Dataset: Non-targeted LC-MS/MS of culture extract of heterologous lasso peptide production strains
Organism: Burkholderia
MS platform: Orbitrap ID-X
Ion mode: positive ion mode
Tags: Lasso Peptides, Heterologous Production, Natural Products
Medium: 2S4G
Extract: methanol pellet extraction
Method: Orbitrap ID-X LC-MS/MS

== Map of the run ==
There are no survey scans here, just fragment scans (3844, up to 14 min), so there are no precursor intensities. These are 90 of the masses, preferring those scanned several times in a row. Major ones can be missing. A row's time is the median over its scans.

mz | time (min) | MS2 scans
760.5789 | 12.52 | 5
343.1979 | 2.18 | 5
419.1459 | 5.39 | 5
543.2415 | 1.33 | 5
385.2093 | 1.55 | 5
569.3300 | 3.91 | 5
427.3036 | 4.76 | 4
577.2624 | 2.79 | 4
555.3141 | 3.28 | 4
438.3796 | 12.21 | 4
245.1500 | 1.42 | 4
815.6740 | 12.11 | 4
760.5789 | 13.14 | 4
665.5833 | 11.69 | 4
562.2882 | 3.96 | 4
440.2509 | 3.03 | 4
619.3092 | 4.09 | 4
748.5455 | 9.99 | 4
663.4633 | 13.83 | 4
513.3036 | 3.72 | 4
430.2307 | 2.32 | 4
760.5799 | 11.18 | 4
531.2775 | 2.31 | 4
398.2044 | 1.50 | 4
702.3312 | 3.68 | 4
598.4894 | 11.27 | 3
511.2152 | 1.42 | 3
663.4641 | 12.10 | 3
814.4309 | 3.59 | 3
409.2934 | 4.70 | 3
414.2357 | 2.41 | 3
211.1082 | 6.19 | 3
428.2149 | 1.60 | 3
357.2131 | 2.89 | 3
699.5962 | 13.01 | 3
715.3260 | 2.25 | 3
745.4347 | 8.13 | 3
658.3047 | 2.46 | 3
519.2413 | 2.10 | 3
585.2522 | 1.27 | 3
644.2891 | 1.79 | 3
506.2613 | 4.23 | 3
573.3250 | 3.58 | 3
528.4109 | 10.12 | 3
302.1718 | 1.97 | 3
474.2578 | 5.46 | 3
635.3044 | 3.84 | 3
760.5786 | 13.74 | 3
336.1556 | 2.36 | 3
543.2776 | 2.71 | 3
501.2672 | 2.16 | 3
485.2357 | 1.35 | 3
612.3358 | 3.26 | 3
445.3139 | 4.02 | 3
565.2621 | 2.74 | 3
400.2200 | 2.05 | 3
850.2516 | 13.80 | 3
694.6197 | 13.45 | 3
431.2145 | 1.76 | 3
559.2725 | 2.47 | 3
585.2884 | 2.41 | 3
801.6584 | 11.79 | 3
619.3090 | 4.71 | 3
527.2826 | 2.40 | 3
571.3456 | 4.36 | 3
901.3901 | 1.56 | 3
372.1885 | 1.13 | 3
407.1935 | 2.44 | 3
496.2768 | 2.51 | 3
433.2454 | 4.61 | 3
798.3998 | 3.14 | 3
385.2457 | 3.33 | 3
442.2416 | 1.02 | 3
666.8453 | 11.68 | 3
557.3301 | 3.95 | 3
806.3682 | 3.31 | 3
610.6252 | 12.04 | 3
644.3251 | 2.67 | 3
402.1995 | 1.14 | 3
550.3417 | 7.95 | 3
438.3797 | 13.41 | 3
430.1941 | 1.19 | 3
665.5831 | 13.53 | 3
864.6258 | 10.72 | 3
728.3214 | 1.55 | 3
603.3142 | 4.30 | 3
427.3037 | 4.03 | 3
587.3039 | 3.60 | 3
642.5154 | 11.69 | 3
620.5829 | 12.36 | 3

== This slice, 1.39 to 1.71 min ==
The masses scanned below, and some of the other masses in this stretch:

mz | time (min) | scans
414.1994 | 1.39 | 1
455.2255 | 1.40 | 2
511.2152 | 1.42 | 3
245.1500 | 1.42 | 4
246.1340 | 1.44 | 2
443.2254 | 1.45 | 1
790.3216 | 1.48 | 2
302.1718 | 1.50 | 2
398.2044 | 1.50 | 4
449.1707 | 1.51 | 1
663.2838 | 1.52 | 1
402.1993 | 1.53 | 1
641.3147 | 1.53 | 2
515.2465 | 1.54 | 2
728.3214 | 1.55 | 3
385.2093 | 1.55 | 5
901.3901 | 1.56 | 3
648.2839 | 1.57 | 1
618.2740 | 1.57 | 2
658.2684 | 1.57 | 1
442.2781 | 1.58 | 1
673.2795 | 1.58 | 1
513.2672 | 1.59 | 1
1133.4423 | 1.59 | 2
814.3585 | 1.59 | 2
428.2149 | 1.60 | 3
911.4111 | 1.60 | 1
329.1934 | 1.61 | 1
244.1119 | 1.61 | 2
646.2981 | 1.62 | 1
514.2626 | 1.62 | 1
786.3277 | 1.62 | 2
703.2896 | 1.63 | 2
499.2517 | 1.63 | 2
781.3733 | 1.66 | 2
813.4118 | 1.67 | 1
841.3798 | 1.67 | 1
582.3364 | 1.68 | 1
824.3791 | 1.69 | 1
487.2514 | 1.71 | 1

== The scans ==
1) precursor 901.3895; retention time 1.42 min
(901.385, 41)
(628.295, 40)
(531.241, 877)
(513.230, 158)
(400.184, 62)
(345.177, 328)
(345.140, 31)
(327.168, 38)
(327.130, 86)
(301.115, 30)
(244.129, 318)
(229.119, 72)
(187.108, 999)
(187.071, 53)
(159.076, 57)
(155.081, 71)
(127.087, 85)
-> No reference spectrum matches. No formula scored well. By mass alone: 159.076 C6H11N2O3+, 155.081 C7H11N2O2+, 127.087 C6H11N2O+.

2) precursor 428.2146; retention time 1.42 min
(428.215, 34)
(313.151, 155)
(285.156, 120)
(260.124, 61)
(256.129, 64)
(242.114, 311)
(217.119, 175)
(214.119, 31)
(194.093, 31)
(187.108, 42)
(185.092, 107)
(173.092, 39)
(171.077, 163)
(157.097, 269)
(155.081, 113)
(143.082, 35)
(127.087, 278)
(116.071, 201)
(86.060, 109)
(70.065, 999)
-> Ion C18H30N5O7+, likely [M+H]+ of C18H29N5O7; structure open. Estimated probability 0.96. Class: Polypeptides.
Ranked candidates for C18H29N5O7 [M+H]+: 0.05 CC(O)C(NC(=O)CNC(=O)C1CCCN1C(=O)CN)C(=O)N1CCCC1C(=O)O; 0.04 CC(NC(=O)C(CO)NC(=O)C1CCCN1C(=O)CN)C(=O)N1CCCC1C(=O)O (in silico); 0.04 CC(NC(=O)C(CO)NC(=O)CNC(=O)C1CCCN1)C(=O)N1CCCC1C(=O)O (in silico); 0.87 other
Assigned peaks: 70.065 C4H8N+; 86.060 C4H8NO+; 116.071 C5H10NO2+; 127.087 C6H11N2O+; 155.081 C7H11N2O2+; 157.097 C7H13N2O2+; 171.077 C7H11N2O3+; 185.092 C8H13N2O3+; 187.108 C8H15N2O3+; 217.119 C9H17N2O4+; 242.114 C10H16N3O4+; 256.129 C11H18N3O4+; 260.124 C10H18N3O5+; 285.156 C12H21N4O4+; 313.151 C13H21N4O5+; 428.215 precursor

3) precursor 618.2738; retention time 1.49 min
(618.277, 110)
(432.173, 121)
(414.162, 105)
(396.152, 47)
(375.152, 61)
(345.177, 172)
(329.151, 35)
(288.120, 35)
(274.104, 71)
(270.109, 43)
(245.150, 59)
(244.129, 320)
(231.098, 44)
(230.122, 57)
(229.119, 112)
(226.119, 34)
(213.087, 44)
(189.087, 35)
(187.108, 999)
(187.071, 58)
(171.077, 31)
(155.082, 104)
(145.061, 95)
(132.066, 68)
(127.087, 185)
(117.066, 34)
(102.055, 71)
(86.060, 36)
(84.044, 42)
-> Ion formula probably C24H40N7O12+. Estimated probability 0.61.
Assigned peaks: 84.044 C4H6NO+; 102.055 C4H8NO2+; 127.087 C6H11N2O+; 132.066 C5H10NO3+; 145.061 C5H9N2O3+; 155.082 C7H11N2O2+; 187.071 C7H11N2O4+; 187.108 C8H15N2O3+; 213.087 C9H13N2O4+; 229.119 C10H17N2O4+; 244.129 C10H18N3O4+; 375.152 C14H23N4O8+; 396.152 C16H22N5O7+; 432.173 C16H26N5O9+; 618.277 precursor

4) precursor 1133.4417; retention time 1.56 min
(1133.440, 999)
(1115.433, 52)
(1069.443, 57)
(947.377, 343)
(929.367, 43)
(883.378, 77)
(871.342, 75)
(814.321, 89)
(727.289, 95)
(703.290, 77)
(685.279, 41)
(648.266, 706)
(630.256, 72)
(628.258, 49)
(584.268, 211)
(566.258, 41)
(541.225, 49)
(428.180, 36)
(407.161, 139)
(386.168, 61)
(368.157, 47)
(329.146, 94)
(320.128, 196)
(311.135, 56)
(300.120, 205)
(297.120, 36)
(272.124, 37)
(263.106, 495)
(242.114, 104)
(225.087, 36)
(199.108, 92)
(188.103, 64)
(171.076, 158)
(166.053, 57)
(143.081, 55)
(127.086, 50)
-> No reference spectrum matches. No formula scored well. By mass alone: 171.076 C7H11N2O3+, 143.081 C6H11N2O2+, 127.086 C6H11N2O+.

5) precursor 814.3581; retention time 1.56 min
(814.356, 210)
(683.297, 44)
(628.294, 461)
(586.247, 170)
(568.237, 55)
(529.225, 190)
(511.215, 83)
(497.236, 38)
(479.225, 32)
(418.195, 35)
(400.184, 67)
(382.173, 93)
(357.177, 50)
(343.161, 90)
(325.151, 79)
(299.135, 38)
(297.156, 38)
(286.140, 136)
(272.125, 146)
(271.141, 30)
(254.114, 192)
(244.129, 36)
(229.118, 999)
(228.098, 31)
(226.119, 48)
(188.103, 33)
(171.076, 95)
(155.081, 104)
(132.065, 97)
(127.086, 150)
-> Ion formula probably C33H52N9O15+. Estimated probability 0.57.
Ranked candidates for C33H51N9O15 [M+H]+: 0.19 CC1(C)C(=O)N(CC(O)Cn2c(=O)n(CC(O)CN3C(=O)N(CCO)C(C)(C)C3=O)c(=O)n(CC(O)CN3C(=O)N(CCO)C(C)(C)C3=O)c2=O)C(=O)N1CCO; 0.81 other
Assigned peaks: 127.086 C6H11N2O+; 132.065 C5H10NO3+; 155.081 C7H11N2O2+; 171.076 C7H11N2O3+; 226.119 C10H16N3O3+; 229.118 C10H17N2O4+; 254.114 C11H16N3O4+; 814.356 precursor

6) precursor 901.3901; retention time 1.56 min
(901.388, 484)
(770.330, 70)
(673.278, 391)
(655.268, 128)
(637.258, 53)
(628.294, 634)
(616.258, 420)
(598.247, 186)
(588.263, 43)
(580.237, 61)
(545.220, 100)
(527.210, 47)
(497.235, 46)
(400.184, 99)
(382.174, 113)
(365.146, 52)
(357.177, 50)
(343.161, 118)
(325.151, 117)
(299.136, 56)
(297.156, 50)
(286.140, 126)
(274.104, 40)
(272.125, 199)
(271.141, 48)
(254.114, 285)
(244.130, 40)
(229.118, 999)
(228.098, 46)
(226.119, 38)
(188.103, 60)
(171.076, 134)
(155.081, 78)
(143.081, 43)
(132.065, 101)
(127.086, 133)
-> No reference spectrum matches. No formula scored well. By mass alone: 171.076 C7H11N2O3+, 155.081 C7H11N2O2+, 132.065 C5H10NO3+, 127.086 C6H11N2O+.

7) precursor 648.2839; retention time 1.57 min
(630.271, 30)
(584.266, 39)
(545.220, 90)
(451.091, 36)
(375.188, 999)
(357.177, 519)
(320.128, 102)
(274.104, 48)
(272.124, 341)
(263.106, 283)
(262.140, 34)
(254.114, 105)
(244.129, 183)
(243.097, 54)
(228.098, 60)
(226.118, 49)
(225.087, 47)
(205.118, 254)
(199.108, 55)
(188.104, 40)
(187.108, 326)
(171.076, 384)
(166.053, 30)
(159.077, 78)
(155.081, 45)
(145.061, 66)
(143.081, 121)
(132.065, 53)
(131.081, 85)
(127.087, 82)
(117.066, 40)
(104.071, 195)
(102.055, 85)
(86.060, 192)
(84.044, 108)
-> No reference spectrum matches. Candidate ion formulas, none certain: C25H42N7O13+ 0.22. By mass alone: 171.076 C7H11N2O3+, 159.077 C6H11N2O3+, 145.061 C5H9N2O3+, 143.081 C6H11N2O2+, 132.065 C5H10NO3+, 131.081 C5H11N2O2+, 127.087 C6H11N2O+, 104.071 C4H10NO2+, 102.055 C4H8NO2+, 86.060 C4H8NO+, 84.044 C4H6NO+.

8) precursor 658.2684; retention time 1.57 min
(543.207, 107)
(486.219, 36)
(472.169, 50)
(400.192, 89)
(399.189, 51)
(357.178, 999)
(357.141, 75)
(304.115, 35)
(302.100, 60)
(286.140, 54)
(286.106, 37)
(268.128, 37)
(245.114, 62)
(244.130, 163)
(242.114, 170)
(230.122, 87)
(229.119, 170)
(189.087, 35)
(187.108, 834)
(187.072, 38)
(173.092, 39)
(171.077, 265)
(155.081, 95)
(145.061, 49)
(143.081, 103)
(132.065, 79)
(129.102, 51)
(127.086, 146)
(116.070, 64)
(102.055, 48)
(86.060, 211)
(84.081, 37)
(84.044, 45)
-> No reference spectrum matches. No formula scored well. By mass alone: 171.077 C7H11N2O3+, 155.081 C7H11N2O2+, 143.081 C6H11N2O2+, 132.065 C5H10NO3+, 129.102 C6H13N2O+, 127.086 C6H11N2O+, 116.070 C5H10NO2+, 86.060 C4H8NO+.

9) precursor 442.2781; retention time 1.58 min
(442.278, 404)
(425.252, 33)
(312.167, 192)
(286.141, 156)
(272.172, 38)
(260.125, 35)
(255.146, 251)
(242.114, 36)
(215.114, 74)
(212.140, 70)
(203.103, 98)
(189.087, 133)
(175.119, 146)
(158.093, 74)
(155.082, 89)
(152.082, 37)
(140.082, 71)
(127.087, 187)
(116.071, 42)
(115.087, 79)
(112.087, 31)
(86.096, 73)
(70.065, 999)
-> Ion C19H36N7O5+, likely [M+H]+ of C19H35N7O5; structure open. Estimated probability 1.00. Class: Polypeptides.
Assigned peaks: 70.065 C4H8N+; 86.096 C5H12N+; 115.087 C5H11N2O+; 116.071 C5H10NO2+; 127.087 C6H11N2O+; 140.082 C6H10N3O+; 155.082 C7H11N2O2+; 158.093 C6H12N3O2+; 175.119 C6H15N4O2+; 189.087 C7H13N2O4+; 203.103 C8H15N2O4+; 212.140 C10H18N3O2+; 215.114 C8H15N4O3+; 255.146 C11H19N4O3+; 286.141 C12H20N3O5+; 312.167 C13H22N5O4+; 442.278 precursor

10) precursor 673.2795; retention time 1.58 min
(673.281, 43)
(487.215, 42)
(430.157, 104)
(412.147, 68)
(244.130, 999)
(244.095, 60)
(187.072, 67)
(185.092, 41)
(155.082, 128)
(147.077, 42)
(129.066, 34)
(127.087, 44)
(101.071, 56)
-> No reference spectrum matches. No formula scored well. By mass alone: 155.082 C7H11N2O2+, 101.071 C4H9N2O+.

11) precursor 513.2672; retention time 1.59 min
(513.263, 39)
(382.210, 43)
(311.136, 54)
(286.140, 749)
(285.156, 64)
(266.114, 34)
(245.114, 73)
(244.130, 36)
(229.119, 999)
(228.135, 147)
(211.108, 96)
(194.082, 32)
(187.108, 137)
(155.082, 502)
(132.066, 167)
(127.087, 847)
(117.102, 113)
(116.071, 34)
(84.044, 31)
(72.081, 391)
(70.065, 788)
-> Ion C22H37N6O8+, likely [M+H]+ of C22H36N6O8; structure open. Estimated probability 0.93.
Assigned peaks: 70.065 C4H8N+; 72.081 C4H10N+; 117.102 C5H13N2O+; 127.087 C6H11N2O+; 132.066 C5H10NO3+; 155.082 C7H11N2O2+; 187.108 C8H15N2O3+; 211.108 C10H15N2O3+; 228.135 C10H18N3O3+; 285.156 C12H21N4O4+; 286.140 C12H20N3O5+; 311.136 C13H19N4O5+; 382.210 C17H28N5O5+; 513.263 precursor

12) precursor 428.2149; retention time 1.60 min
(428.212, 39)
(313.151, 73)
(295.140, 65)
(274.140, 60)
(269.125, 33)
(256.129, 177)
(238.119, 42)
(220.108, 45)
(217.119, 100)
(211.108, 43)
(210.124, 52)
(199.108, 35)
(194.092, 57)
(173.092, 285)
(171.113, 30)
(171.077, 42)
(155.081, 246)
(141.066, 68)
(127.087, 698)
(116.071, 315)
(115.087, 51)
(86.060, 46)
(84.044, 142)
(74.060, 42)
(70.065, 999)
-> Ion C18H30N5O7+, likely [M+H]+ of C18H29N5O7; structure open. Estimated probability 0.97. Class: Polypeptides.
Ranked candidates for C18H29N5O7 [M+H]+: 0.18 CC(O)C(NC(=O)C1CCCN1C(=O)CN)C(=O)NCC(=O)N1CCCC1C(=O)O (in silico); 0.82 other
Assigned peaks: 70.065 C4H8N+; 74.060 C3H8NO+; 84.044 C4H6NO+; 86.060 C4H8NO+; 115.087 C5H11N2O+; 116.071 C5H10NO2+; 127.087 C6H11N2O+; 141.066 C6H9N2O2+; 155.081 C7H11N2O2+; 171.077 C7H11N2O3+; 173.092 C7H13N2O3+; 194.092 C9H12N3O2+; 210.124 C10H16N3O2+; 211.108 C10H15N2O3+; 217.119 C9H17N2O4+; 220.108 C11H14N3O2+; 238.119 C11H16N3O3+; 256.129 C11H18N3O4+; 274.140 C11H20N3O5+; 295.140 C13H19N4O4+; 313.151 C13H21N4O5+; 428.212 precursor

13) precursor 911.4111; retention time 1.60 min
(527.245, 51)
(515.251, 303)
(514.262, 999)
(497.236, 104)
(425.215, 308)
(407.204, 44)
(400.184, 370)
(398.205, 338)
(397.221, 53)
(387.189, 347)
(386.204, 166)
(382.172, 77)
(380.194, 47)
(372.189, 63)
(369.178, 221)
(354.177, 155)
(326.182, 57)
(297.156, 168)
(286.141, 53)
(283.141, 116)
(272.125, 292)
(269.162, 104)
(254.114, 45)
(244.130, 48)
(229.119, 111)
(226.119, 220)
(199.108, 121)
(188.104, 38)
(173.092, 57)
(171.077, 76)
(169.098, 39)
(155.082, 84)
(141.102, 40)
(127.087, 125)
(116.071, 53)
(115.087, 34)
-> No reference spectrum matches. No formula scored well. By mass alone: 173.092 C7H13N2O3+, 171.077 C7H11N2O3+, 155.082 C7H11N2O2+, 127.087 C6H11N2O+, 116.071 C5H10NO2+.

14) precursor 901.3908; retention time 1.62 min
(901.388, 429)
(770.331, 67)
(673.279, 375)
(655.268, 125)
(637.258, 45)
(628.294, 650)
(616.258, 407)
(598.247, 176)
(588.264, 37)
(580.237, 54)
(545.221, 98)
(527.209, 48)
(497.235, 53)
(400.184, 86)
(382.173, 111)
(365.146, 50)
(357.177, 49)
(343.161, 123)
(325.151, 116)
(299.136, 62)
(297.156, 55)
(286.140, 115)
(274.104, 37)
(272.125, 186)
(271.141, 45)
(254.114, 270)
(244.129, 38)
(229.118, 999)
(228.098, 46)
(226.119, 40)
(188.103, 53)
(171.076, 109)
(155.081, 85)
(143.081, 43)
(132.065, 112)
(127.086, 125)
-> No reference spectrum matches. No formula scored well. By mass alone: 171.076 C7H11N2O3+, 155.081 C7H11N2O2+, 132.065 C5H10NO3+, 127.086 C6H11N2O+.

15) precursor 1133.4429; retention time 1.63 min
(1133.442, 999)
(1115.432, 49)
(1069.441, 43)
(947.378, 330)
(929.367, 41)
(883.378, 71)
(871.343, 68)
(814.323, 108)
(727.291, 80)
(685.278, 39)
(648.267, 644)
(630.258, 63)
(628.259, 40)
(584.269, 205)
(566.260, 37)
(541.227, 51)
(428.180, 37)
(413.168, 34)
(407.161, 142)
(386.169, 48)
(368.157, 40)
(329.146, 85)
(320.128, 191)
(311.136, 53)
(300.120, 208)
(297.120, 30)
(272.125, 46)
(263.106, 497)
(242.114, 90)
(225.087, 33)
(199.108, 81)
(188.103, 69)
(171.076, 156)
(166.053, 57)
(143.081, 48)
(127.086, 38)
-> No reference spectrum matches. No formula scored well. By mass alone: 171.076 C7H11N2O3+, 143.081 C6H11N2O2+, 127.086 C6H11N2O+.

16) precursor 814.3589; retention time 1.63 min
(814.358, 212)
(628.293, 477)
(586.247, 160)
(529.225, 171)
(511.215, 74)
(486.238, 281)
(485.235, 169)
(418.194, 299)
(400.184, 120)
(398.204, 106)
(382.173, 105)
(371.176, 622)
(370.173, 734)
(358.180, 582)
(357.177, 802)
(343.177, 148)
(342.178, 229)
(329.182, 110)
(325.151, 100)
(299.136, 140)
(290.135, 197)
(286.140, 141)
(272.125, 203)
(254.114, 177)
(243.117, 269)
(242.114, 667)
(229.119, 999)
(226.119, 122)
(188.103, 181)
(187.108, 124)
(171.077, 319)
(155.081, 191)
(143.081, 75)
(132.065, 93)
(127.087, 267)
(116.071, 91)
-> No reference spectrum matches. No formula scored well. By mass alone: 171.077 C7H11N2O3+, 155.081 C7H11N2O2+, 143.081 C6H11N2O2+, 132.065 C5H10NO3+, 127.087 C6H11N2O+, 116.071 C5H10NO2+.

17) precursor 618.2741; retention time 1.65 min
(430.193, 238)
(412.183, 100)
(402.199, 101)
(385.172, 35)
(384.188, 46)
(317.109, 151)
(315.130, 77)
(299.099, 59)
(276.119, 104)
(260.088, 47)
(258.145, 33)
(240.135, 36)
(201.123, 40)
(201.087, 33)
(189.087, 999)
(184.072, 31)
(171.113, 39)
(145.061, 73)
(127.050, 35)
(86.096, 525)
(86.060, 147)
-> Ion C24H40N7O12+, likely [M+H]+ of C24H39N7O12; structure open. This scan alone may not settle the call. Estimated probability 0.86.
Assigned peaks: 86.060 C4H8NO+; 86.096 C5H12N+; 145.061 C5H9N2O3+; 189.087 C7H13N2O4+; 260.088 C9H14N3O6+; 299.099 C11H15N4O6+; 317.109 C11H17N4O7+; 402.199 C16H28N5O7+

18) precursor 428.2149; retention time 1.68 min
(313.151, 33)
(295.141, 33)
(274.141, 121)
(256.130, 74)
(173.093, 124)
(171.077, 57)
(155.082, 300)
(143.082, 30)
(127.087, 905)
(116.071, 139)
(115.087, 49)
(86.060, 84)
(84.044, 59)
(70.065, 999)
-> Ion C18H30N5O7+, likely [M+H]+ of C18H29N5O7; structure open. Estimated probability 0.96. Class: Polypeptides.
Ranked candidates for C18H29N5O7 [M+H]+: 0.18 CC(O)C(NC(=O)C1CCCN1C(=O)CN)C(=O)NCC(=O)N1CCCC1C(=O)O (in silico); 0.82 other
Assigned peaks: 70.065 C4H8N+; 84.044 C4H6NO+; 86.060 C4H8NO+; 115.087 C5H11N2O+; 116.071 C5H10NO2+; 127.087 C6H11N2O+; 155.082 C7H11N2O2+; 171.077 C7H11N2O3+; 173.093 C7H13N2O3+; 256.130 C11H18N3O4+; 274.141 C11H20N3O5+

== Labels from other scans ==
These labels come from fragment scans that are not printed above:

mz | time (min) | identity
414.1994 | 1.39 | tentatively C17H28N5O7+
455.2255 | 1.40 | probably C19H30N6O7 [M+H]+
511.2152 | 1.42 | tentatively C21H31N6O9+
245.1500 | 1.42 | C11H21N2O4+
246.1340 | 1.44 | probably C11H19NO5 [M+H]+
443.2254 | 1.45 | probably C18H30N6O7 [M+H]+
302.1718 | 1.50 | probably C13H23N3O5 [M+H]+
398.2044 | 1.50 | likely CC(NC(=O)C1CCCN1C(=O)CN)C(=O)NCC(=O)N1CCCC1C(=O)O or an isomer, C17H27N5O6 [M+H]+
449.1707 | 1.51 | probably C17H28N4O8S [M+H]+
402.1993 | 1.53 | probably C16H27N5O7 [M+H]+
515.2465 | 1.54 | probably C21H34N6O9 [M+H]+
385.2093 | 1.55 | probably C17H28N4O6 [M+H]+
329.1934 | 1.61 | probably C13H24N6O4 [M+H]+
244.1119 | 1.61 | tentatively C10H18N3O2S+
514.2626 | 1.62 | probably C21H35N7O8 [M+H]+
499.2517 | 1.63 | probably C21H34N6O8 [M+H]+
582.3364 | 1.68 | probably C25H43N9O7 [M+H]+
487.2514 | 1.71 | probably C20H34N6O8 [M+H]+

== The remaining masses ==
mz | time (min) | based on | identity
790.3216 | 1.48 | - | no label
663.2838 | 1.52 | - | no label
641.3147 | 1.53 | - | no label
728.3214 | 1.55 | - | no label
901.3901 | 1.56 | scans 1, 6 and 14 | no label
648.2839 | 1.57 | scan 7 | no label
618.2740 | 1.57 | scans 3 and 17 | probably C24H39N7O12 [M+H]+
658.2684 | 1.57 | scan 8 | no label
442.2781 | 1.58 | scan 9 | probably C19H35N7O5 [M+H]+
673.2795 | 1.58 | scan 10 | no label
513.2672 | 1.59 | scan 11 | probably C22H36N6O8 [M+H]+
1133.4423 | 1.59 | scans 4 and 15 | no label
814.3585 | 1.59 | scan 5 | tentatively C33H52N9O15+
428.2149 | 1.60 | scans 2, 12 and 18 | probably C18H29N5O7 [M+H]+
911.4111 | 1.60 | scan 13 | no label
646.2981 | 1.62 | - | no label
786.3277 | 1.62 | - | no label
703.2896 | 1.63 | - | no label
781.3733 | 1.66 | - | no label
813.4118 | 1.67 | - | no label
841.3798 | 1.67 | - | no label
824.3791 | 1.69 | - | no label